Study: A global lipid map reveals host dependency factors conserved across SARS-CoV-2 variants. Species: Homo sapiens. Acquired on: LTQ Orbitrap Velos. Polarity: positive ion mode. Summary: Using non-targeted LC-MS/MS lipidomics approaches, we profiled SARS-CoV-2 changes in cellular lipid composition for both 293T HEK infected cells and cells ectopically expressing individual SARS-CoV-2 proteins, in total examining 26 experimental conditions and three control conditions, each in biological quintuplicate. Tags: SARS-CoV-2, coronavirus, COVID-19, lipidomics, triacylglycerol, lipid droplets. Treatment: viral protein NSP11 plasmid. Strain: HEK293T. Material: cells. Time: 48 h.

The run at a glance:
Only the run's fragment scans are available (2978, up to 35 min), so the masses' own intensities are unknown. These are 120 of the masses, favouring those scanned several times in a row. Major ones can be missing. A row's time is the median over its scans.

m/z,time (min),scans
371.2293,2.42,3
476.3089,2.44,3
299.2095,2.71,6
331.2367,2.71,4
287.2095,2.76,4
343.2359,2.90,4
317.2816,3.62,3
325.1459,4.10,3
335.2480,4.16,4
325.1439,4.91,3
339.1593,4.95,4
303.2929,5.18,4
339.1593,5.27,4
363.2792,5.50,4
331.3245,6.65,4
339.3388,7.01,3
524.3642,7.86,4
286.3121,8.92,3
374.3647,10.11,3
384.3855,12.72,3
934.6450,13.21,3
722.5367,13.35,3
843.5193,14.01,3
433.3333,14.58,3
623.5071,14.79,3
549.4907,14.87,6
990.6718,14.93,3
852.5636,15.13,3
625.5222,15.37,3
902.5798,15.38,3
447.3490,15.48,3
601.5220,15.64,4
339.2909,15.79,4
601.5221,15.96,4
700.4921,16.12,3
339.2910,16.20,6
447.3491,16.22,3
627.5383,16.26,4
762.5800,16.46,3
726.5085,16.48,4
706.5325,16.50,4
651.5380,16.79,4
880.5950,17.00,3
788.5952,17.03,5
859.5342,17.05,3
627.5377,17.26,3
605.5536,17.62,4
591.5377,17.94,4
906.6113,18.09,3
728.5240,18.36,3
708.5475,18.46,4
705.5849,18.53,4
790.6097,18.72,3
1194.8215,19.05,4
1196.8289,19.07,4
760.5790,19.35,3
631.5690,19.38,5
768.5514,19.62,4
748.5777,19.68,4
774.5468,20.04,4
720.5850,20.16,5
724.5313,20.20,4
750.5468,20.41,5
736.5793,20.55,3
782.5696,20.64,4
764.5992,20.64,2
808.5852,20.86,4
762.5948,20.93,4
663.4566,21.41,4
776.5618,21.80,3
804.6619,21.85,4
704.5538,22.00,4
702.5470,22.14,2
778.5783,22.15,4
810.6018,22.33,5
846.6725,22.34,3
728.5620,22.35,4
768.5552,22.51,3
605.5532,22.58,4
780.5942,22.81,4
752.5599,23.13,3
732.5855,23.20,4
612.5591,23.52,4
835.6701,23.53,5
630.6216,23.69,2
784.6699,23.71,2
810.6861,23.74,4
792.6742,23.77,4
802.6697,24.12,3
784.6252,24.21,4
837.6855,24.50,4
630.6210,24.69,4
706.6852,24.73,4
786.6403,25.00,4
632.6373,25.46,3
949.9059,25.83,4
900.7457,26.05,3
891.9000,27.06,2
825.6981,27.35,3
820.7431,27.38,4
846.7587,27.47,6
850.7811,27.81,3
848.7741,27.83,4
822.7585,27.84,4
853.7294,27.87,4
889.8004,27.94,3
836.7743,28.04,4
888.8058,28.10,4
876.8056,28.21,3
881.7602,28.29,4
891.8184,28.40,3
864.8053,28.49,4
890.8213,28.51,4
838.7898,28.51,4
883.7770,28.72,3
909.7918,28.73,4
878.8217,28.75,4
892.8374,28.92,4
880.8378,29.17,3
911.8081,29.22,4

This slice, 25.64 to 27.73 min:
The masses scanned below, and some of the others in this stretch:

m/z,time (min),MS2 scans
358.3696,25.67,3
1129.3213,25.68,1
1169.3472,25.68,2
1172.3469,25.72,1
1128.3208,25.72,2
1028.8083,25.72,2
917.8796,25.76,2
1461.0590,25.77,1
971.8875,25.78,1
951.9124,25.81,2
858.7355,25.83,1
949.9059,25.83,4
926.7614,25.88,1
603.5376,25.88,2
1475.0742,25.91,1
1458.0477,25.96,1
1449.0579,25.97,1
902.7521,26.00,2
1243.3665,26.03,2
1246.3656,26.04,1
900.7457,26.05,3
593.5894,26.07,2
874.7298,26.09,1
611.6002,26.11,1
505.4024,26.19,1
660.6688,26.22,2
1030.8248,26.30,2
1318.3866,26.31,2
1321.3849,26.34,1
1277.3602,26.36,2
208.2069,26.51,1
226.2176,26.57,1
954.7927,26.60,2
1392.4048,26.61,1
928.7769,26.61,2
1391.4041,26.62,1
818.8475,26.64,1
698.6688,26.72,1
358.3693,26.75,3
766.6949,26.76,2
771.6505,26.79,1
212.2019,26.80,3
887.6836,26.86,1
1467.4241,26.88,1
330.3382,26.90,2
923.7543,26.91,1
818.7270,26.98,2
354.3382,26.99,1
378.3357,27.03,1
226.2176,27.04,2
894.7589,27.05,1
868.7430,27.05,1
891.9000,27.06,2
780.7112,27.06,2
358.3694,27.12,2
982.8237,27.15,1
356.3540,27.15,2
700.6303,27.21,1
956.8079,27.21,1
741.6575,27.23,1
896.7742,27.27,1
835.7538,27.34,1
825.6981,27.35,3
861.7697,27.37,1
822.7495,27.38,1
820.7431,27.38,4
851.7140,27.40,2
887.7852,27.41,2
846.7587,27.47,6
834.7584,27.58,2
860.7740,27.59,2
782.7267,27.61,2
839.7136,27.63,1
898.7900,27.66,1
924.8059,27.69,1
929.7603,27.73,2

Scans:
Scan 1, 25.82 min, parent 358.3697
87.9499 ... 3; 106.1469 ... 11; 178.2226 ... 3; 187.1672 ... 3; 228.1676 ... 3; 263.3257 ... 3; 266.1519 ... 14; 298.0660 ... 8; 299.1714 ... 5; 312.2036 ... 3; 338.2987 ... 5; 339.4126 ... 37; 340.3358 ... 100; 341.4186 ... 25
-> Ion formula C22H48NO2+; adduct and structure open. Class: Fatty Acyls.
Possible structures for C22H44O2 [M+NH4]+ (probability):
- 0.18 behenic-acid, CCCCCCCCCCCCCCCCCCCCCC(=O)O
- 0.07 Butyl stearate, CCCCCCCCCCCCCCCCCC(=O)OCCCC
- 0.05 9-methyldecyl undecanoate, CCCCCCCCCCC(=O)OCCCCCCCCC(C)C
- 0.04 undecyl 9-methyldecanoate, CCCCCCCCCCCOC(=O)CCCCCCCC(C)C
- 0.03 undecyl undecanoate, CCCCCCCCCCCOC(=O)CCCCCCCCCC
- 0.63 not listed

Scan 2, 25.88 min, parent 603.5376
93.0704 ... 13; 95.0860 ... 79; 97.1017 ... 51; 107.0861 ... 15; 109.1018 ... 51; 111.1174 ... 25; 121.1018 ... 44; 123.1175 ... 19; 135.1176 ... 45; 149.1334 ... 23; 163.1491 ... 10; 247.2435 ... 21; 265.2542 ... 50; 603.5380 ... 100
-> Ion C39H71O4+, likely [M+H-H2O]+ of C39H72O5; structure open. Class: Glycerolipids.
Peaks:
- 93.0704 = C7H9+
- 95.0860 = C7H11+
- 97.1017 = C7H13+
- 107.0861 = C8H11+
- 109.1018 = C8H13+
- 111.1174 = C8H15+
- 121.1018 = C9H13+
- 123.1175 = C9H15+
- 135.1176 = C10H15+
- 149.1334 = C11H17+
- 163.1491 = C12H19+
- 247.2435 = C18H31+
- 265.2542 = C18H33O+
- 603.5380 = C39H71O4+ (precursor)

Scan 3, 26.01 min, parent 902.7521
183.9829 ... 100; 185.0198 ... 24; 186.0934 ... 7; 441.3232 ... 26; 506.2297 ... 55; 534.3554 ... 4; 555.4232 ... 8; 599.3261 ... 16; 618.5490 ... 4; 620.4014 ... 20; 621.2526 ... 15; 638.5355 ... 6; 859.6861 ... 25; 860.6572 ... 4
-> Tentative composition C52H103NO8P+. The selected precursor is its M+2 isotope peak.

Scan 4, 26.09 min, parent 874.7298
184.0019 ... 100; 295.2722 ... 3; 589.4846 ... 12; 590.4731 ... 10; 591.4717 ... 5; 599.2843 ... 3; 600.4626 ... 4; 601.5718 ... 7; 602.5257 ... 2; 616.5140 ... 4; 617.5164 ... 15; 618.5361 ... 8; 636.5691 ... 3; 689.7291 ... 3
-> Tentative composition C50H101NO8P+. This scan alone may not settle the call.
Peaks:
- 184.0019 = C3H7NO6P+
- 601.5718 = C37H78O3P+

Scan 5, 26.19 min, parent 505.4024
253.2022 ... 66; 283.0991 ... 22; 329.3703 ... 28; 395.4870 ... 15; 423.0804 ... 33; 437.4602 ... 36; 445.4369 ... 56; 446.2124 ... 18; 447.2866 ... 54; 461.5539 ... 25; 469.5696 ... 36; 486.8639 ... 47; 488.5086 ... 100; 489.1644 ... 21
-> Tentative composition C30H53N2O4+. This scan alone may not settle the call. Much of the strong signal is not assigned to this ion.

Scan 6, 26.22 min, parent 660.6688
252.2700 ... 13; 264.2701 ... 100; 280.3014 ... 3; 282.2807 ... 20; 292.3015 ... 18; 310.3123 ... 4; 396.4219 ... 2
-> Level 3: Cer 18:1;O2/26:0 | C44H87NO3 | [M+H-H2O]+.
Peaks:
- 252.2700 = C17H34N+
- 264.2701 = C18H34N+
- 282.2807 = C18H36NO+
- 292.3015 = C20H38N+

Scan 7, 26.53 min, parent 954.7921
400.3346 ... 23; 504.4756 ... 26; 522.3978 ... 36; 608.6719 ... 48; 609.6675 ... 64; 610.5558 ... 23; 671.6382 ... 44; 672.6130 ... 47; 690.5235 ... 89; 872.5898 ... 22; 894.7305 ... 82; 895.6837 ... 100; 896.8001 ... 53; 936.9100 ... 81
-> Tentative composition C56H109NO8P+. This ion alone may not settle the call.

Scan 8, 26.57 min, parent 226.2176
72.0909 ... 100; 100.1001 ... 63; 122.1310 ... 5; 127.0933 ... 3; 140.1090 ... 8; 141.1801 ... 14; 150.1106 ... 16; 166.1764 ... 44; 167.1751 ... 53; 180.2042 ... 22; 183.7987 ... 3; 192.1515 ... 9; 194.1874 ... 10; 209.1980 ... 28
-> Tentative composition C14H28NO+. This scan alone may not settle the call. Much of the strong signal is not assigned to this ion.

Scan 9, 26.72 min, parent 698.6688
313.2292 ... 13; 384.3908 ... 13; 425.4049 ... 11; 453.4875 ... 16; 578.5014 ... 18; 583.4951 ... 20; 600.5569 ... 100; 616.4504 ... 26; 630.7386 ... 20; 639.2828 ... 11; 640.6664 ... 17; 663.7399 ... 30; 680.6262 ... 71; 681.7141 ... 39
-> Tentative composition C43H88NO5+.

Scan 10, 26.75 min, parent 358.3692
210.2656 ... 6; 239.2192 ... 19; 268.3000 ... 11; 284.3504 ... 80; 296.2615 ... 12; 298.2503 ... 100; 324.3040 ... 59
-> Tentative composition C22H48NO2+. Much of the strong signal is not assigned to this ion.

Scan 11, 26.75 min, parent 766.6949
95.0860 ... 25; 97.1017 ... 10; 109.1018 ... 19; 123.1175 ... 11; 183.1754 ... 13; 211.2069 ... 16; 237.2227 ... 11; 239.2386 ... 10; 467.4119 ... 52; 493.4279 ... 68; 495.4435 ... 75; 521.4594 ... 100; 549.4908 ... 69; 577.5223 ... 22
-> Level 3: TG 44:1 | C47H88O6 | [M+NH4]+. Sum composition; the individual chains are not resolved.
Peaks:
- 95.0860 = C7H11+
- 97.1017 = C7H13+
- 109.1018 = C8H13+
- 123.1175 = C9H15+
- 183.1754 = C12H23O+
- 211.2069 = C14H27O+
- 237.2227 = C16H29O+
- 239.2386 = C16H31O+
- 467.4119 = C29H55O4+
- 493.4279 = C31H57O4+
- 495.4435 = C31H59O4+
- 521.4594 = C33H61O4+
- 549.4908 = C35H65O4+
- 577.5223 = C37H69O4+ (loss of C10H23NO2)

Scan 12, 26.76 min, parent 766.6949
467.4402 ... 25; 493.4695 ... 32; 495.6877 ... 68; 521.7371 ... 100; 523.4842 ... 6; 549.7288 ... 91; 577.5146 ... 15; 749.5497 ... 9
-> Ion formula C47H92NO6+; adduct and structure open. This scan alone may not settle the call. Much of the strong signal is not assigned to this ion.

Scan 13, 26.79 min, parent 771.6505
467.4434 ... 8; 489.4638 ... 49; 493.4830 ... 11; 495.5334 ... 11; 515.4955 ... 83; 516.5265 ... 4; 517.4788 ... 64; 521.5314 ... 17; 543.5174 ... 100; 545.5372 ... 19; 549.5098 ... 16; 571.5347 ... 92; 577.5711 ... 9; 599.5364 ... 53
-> Appears at about the same time as scan 11, and together they fit one molecule, C47H88O6, as [M+NH4]+ there and [M+Na]+ here. That would make the ion C47H88NaO6+.

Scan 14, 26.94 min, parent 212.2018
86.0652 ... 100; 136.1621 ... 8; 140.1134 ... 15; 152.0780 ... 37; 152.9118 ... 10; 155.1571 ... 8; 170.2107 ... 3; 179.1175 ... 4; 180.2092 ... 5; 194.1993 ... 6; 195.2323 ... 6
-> Tentative composition C13H26NO+. Much of the strong signal is not assigned to this ion.

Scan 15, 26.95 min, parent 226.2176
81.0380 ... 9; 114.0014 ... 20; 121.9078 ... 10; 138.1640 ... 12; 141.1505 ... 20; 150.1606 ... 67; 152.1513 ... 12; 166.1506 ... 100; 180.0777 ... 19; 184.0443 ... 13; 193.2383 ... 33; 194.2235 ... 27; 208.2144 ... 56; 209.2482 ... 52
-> Tentative composition C14H28NO+. This scan alone may not settle the call. Much of the strong signal is not assigned to this ion.

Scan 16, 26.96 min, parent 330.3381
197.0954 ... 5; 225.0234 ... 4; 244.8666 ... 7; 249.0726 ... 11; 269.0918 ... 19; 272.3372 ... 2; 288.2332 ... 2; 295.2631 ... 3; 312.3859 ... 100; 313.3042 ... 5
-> Tentative composition C20H44NO2+. Much of the strong signal is not assigned to this ion.

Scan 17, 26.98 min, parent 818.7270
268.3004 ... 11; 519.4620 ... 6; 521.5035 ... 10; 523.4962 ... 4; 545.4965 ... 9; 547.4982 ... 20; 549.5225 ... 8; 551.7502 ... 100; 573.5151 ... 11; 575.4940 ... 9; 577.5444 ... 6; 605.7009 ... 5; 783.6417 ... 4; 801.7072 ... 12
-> Tentative composition C51H96NO6+. Much of the strong signal is not assigned to this ion.

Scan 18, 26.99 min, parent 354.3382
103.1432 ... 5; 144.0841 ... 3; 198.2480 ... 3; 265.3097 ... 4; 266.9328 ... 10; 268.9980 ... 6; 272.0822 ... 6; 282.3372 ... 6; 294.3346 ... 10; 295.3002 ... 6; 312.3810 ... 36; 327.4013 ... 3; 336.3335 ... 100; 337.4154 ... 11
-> Tentative composition C22H44NO2+. Much of the strong signal is not assigned to this ion.

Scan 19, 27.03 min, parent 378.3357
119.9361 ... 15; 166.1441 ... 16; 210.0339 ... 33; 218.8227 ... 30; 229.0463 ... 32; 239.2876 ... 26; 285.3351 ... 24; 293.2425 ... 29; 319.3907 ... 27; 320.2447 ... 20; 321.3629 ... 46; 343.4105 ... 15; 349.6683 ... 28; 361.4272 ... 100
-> Tentative composition C22H45NNaO2+. This ion alone may not settle the call. Much of the strong signal is not assigned to this ion.

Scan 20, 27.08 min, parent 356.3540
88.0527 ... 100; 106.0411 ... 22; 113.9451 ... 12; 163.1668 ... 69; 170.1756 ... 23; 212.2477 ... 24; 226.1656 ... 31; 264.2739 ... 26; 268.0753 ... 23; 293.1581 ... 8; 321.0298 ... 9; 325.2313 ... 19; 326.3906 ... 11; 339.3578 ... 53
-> Ion formula C22H46NO2+; adduct and structure open. Much of the strong signal is not assigned to this ion.

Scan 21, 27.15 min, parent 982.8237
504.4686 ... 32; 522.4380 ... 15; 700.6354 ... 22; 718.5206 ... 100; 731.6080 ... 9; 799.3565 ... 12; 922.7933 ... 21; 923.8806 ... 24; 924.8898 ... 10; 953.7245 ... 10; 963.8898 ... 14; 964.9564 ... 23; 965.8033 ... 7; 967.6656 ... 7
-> Ion formula C58H113NO8P+; adduct and structure open. This ion alone may not settle the call.

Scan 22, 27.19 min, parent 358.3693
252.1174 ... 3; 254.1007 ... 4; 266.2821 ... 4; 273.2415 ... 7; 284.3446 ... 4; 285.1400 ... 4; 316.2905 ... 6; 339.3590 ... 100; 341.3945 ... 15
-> Tentative composition C22H48NO2+.

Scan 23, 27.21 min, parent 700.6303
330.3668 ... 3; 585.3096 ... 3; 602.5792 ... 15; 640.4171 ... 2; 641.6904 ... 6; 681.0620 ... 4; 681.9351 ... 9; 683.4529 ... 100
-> Tentative composition C42H86NO4S+. This scan alone may not settle the call. Much of the strong signal is not assigned to this ion.

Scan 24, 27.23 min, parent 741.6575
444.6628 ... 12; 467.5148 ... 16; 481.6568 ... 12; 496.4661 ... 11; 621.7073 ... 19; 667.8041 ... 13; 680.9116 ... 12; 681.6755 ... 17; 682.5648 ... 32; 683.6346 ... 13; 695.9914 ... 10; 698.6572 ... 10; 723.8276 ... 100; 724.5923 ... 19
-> Tentative composition C44H89N2O4S+. This ion alone may not settle the call.

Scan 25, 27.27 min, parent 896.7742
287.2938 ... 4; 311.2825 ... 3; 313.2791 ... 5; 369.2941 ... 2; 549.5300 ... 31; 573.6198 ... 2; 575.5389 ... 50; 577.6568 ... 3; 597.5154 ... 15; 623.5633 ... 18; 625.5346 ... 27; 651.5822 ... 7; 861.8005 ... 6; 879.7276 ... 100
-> Tentative composition C57H102NO6+.

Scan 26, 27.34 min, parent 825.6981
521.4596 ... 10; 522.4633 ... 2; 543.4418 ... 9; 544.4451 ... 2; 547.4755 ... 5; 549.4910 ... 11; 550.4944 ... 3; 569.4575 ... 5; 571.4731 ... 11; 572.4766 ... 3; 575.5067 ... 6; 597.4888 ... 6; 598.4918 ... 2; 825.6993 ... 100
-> Ion C51H94NaO6+, likely [M+Na]+ of C51H94O6; structure open. Class: Glycerolipids.
Peaks:
- 521.4596 = C33H61O4+
- 543.4418 = C33H60NaO4+
- 547.4755 = C35H63O4+
- 549.4910 = C35H65O4+
- 569.4575 = C35H62NaO4+
- 571.4731 = C35H64NaO4+
- 575.5067 = C37H67O4+
- 597.4888 = C37H66NaO4+
- 825.6993 = C51H94NaO6+ (precursor)

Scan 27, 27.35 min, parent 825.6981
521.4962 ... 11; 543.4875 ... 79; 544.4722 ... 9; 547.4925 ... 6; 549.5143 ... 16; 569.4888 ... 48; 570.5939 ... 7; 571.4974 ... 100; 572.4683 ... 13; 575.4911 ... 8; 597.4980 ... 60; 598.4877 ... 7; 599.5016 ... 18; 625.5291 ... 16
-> Ion formula C51H94NaO6+; adduct and structure open. This scan alone may not settle the call.

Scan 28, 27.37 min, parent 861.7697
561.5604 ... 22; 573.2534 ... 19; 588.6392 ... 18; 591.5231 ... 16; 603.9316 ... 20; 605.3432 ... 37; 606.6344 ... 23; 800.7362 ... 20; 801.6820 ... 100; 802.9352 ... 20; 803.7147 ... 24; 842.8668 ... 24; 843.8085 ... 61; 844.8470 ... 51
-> Tentative composition C53H101N2O6+. This ion alone may not settle the call.

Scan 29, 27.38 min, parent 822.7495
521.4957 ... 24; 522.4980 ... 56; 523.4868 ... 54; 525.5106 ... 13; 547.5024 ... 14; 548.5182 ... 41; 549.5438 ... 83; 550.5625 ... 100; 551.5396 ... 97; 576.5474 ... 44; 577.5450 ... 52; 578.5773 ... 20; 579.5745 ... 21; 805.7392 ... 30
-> Tentative composition C51H98NO6+. The selected precursor is its M+2 isotope peak.

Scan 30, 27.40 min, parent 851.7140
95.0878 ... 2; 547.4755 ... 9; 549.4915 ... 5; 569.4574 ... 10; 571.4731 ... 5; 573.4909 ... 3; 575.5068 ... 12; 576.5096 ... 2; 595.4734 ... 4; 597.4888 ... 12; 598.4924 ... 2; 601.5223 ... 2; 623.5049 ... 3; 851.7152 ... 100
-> Ion C53H96NaO6+, likely [M+Na]+ of C53H96O6; structure open.
Peaks:
- 547.4755 = C35H63O4+
- 549.4915 = C35H65O4+
- 569.4574 = C35H62NaO4+
- 571.4731 = C35H64NaO4+
- 573.4909 = C37H65O4+
- 575.5068 = C37H67O4+
- 595.4734 = C37H64NaO4+
- 597.4888 = C37H66NaO4+
- 601.5223 = C39H69O4+
- 623.5049 = C39H68NaO4+
- 851.7152 = C53H96NaO6+ (precursor)

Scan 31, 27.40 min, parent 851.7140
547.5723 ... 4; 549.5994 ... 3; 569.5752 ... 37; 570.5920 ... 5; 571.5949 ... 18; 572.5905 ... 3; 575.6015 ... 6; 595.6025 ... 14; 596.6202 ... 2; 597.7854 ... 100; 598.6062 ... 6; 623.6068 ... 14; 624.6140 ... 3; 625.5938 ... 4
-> Ion formula C53H96NaO6+; adduct and structure open. This scan alone may not settle the call.

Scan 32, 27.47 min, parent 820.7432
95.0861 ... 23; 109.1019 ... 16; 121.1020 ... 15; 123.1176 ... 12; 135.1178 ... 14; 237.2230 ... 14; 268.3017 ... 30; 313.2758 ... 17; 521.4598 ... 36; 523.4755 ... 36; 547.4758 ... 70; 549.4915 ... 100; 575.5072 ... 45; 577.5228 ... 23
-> Comes out with scan 26, and together they fit one molecule, C51H94O6, as [M+Na]+ there and [M+NH4]+ here. That would make the ion C51H98NO6+.
Peaks:
- 95.0861 = C7H11+
- 109.1019 = C8H13+
- 121.1020 = C9H13+
- 123.1176 = C9H15+
- 135.1178 = C10H15+
- 237.2230 = C16H29O+
- 268.3017 = C18H38N+
- 313.2758 = C19H37O3+
- 521.4598 = C33H61O4+
- 523.4755 = C33H63O4+
- 547.4758 = C35H63O4+
- 549.4915 = C35H65O4+
- 575.5072 = C37H67O4+
- 577.5228 = C37H69O4+

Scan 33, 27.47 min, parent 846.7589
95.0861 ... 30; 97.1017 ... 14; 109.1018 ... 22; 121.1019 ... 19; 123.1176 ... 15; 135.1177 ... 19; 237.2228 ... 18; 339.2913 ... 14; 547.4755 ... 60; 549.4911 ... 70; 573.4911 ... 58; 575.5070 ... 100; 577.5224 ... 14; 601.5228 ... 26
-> Elutes with scan 30, and the two masses fit one molecule, C53H96O6, as [M+Na]+ there and [M+NH4]+ here. Level 3: TG 50:3 | C53H96O6 | [M+NH4]+.
Peaks:
- 95.0861 = C7H11+
- 97.1017 = C7H13+
- 109.1018 = C8H13+
- 121.1019 = C9H13+
- 123.1176 = C9H15+
- 135.1177 = C10H15+
- 237.2228 = C16H29O+
- 339.2913 = C21H39O3+
- 547.4755 = C35H63O4+
- 549.4911 = C35H65O4+
- 573.4911 = C37H65O4+
- 575.5070 = C37H67O4+
- 577.5224 = C37H69O4+
- 601.5228 = C39H69O4+

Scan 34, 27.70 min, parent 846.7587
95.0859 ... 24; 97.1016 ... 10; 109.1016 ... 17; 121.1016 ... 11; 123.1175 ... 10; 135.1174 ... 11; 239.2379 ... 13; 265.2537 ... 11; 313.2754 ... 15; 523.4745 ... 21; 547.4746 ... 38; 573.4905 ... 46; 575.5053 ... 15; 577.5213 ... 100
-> This mass peaks at the same time as that of scan 30, and the two masses fit one molecule, C53H96O6, as [M+Na]+ there and [M+NH4]+ here. [M+NH4]+ of TG 50:3, C53H96O6 (rule-based lipid annotation).
Peaks:
- 95.0859 = C7H11+
- 97.1016 = C7H13+
- 109.1016 = C8H13+
- 121.1016 = C9H13+
- 123.1175 = C9H15+
- 135.1174 = C10H15+
- 239.2379 = C16H31O+
- 265.2537 = C18H33O+
- 313.2754 = C19H37O3+
- 523.4745 = C33H63O4+
- 547.4746 = C35H63O4+
- 573.4905 = C37H65O4+
- 575.5053 = C37H67O4+
- 577.5213 = C37H69O4+

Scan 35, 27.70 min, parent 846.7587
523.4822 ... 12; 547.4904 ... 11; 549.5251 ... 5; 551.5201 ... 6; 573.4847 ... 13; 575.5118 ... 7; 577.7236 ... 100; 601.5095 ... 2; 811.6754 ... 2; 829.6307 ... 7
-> This mass peaks at the same time as that of scan 30, and together they fit one molecule, C53H96O6, as [M+Na]+ there and [M+NH4]+ here. The ion is then C53H100NO6+.

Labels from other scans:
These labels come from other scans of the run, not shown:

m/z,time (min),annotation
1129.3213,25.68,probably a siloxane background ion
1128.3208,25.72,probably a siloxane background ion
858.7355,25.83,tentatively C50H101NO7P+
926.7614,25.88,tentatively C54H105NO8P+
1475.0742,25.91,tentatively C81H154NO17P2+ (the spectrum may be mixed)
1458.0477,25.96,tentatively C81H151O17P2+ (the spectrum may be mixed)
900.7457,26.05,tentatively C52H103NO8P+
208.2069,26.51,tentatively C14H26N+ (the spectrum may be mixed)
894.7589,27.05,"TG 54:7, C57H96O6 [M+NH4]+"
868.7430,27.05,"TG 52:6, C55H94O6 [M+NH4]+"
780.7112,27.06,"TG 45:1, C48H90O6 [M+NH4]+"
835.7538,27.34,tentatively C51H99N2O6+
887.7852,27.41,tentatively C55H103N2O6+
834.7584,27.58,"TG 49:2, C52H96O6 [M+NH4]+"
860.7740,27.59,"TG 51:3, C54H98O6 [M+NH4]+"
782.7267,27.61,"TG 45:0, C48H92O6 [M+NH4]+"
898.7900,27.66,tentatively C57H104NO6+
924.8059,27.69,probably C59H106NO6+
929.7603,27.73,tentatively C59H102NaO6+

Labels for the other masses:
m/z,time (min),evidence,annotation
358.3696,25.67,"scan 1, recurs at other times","C22H48NO2+ (perhaps background, or a peak's tail)"
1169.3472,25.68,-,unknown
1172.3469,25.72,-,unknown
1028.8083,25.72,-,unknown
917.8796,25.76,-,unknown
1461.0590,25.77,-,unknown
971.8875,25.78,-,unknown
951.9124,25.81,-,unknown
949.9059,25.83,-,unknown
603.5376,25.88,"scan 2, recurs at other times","probably C39H72O5 [M+H-H2O]+ (perhaps background, or a peak's tail)"
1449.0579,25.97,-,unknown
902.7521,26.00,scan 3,perhaps an isotope peak of C52H103NO8P+
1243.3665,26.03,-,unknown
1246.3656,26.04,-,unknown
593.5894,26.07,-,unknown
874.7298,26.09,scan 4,tentatively C50H101NO8P+
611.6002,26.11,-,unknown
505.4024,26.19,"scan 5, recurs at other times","tentatively C30H53N2O4+ (the spectrum may be mixed) (perhaps background, or a peak's tail)"
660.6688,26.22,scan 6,"Cer 18:1;O2/26:0, C44H87NO3 [M+H-H2O]+"
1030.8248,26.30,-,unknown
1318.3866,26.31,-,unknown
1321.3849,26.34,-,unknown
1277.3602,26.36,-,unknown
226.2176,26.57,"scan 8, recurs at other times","tentatively C14H28NO+ (the spectrum may be mixed) (perhaps background, or a peak's tail)"
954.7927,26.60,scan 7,tentatively C56H109NO8P+
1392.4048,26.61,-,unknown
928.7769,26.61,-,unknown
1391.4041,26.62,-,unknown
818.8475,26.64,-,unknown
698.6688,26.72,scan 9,tentatively C43H88NO5+
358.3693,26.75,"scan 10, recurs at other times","tentatively C22H48NO2+ (the spectrum may be mixed) (perhaps background, or a peak's tail)"
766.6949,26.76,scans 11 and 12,"TG 44:1, C47H88O6 [M+NH4]+"
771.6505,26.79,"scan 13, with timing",probably [M+Na]+ of the molecule that gives 766.6949 (TG 44:1)
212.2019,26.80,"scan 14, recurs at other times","tentatively C13H26NO+ (the spectrum may be mixed) (perhaps background, or a peak's tail)"
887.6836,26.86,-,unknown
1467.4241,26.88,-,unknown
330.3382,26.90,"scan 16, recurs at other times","tentatively C20H44NO2+ (the spectrum may be mixed) (perhaps background, or a peak's tail)"
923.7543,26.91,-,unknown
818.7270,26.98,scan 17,tentatively C51H96NO6+ (the spectrum may be mixed)
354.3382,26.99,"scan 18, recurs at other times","tentatively C22H44NO2+ (the spectrum may be mixed) (perhaps background, or a peak's tail)"
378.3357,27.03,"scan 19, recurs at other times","tentatively C22H45NNaO2+ (the spectrum may be mixed) (perhaps background, or a peak's tail)"
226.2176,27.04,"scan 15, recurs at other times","tentatively C14H28NO+ (the spectrum may be mixed) (perhaps background, or a peak's tail)"
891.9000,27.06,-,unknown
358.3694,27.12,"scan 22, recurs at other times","tentatively C22H48NO2+ (perhaps background, or a peak's tail)"
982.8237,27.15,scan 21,probably C58H113NO8P+
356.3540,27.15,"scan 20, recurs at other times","probably C22H46NO2+ (the spectrum may be mixed) (perhaps background, or a peak's tail)"
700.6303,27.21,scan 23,tentatively C42H86NO4S+ (the spectrum may be mixed)
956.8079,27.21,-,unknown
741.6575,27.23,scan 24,tentatively C44H89N2O4S+
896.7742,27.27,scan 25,tentatively C57H102NO6+
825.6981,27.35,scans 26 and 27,probably C51H94O6 [M+Na]+
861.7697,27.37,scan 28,tentatively C53H101N2O6+
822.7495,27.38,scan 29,perhaps an isotope peak of C51H98NO6+
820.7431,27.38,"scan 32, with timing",probably [M+NH4]+ of the molecule that gives 825.6981 (C51H94O6)
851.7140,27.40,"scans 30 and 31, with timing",probably [M+Na]+ of the molecule that gives 846.7587 (TG 50:3)
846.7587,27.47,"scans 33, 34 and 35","TG 50:3, C53H96O6 [M+NH4]+"
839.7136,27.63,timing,probably [M+Na]+ of the molecule that gives 834.7584 (TG 49:2)

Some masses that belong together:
- At 26.76 min, 2 masses probably come from one molecule, TG 44:1 (C47H88O6): 766.6949 [M+NH4]+ and 771.6505 [M+Na]+.
- At 27.35 min, 2 masses probably come from one molecule, C51H94O6: 825.6981 [M+Na]+ and 820.7431 [M+NH4]+.
- At 27.47 min, 2 masses probably come from one molecule, TG 50:3 (C53H96O6): 846.7587 [M+NH4]+ and 851.7140 [M+Na]+.
- At 27.58 min, 2 masses probably come from one molecule, TG 49:2 (C52H96O6): 834.7584 [M+NH4]+ and 839.7136 [M+Na]+.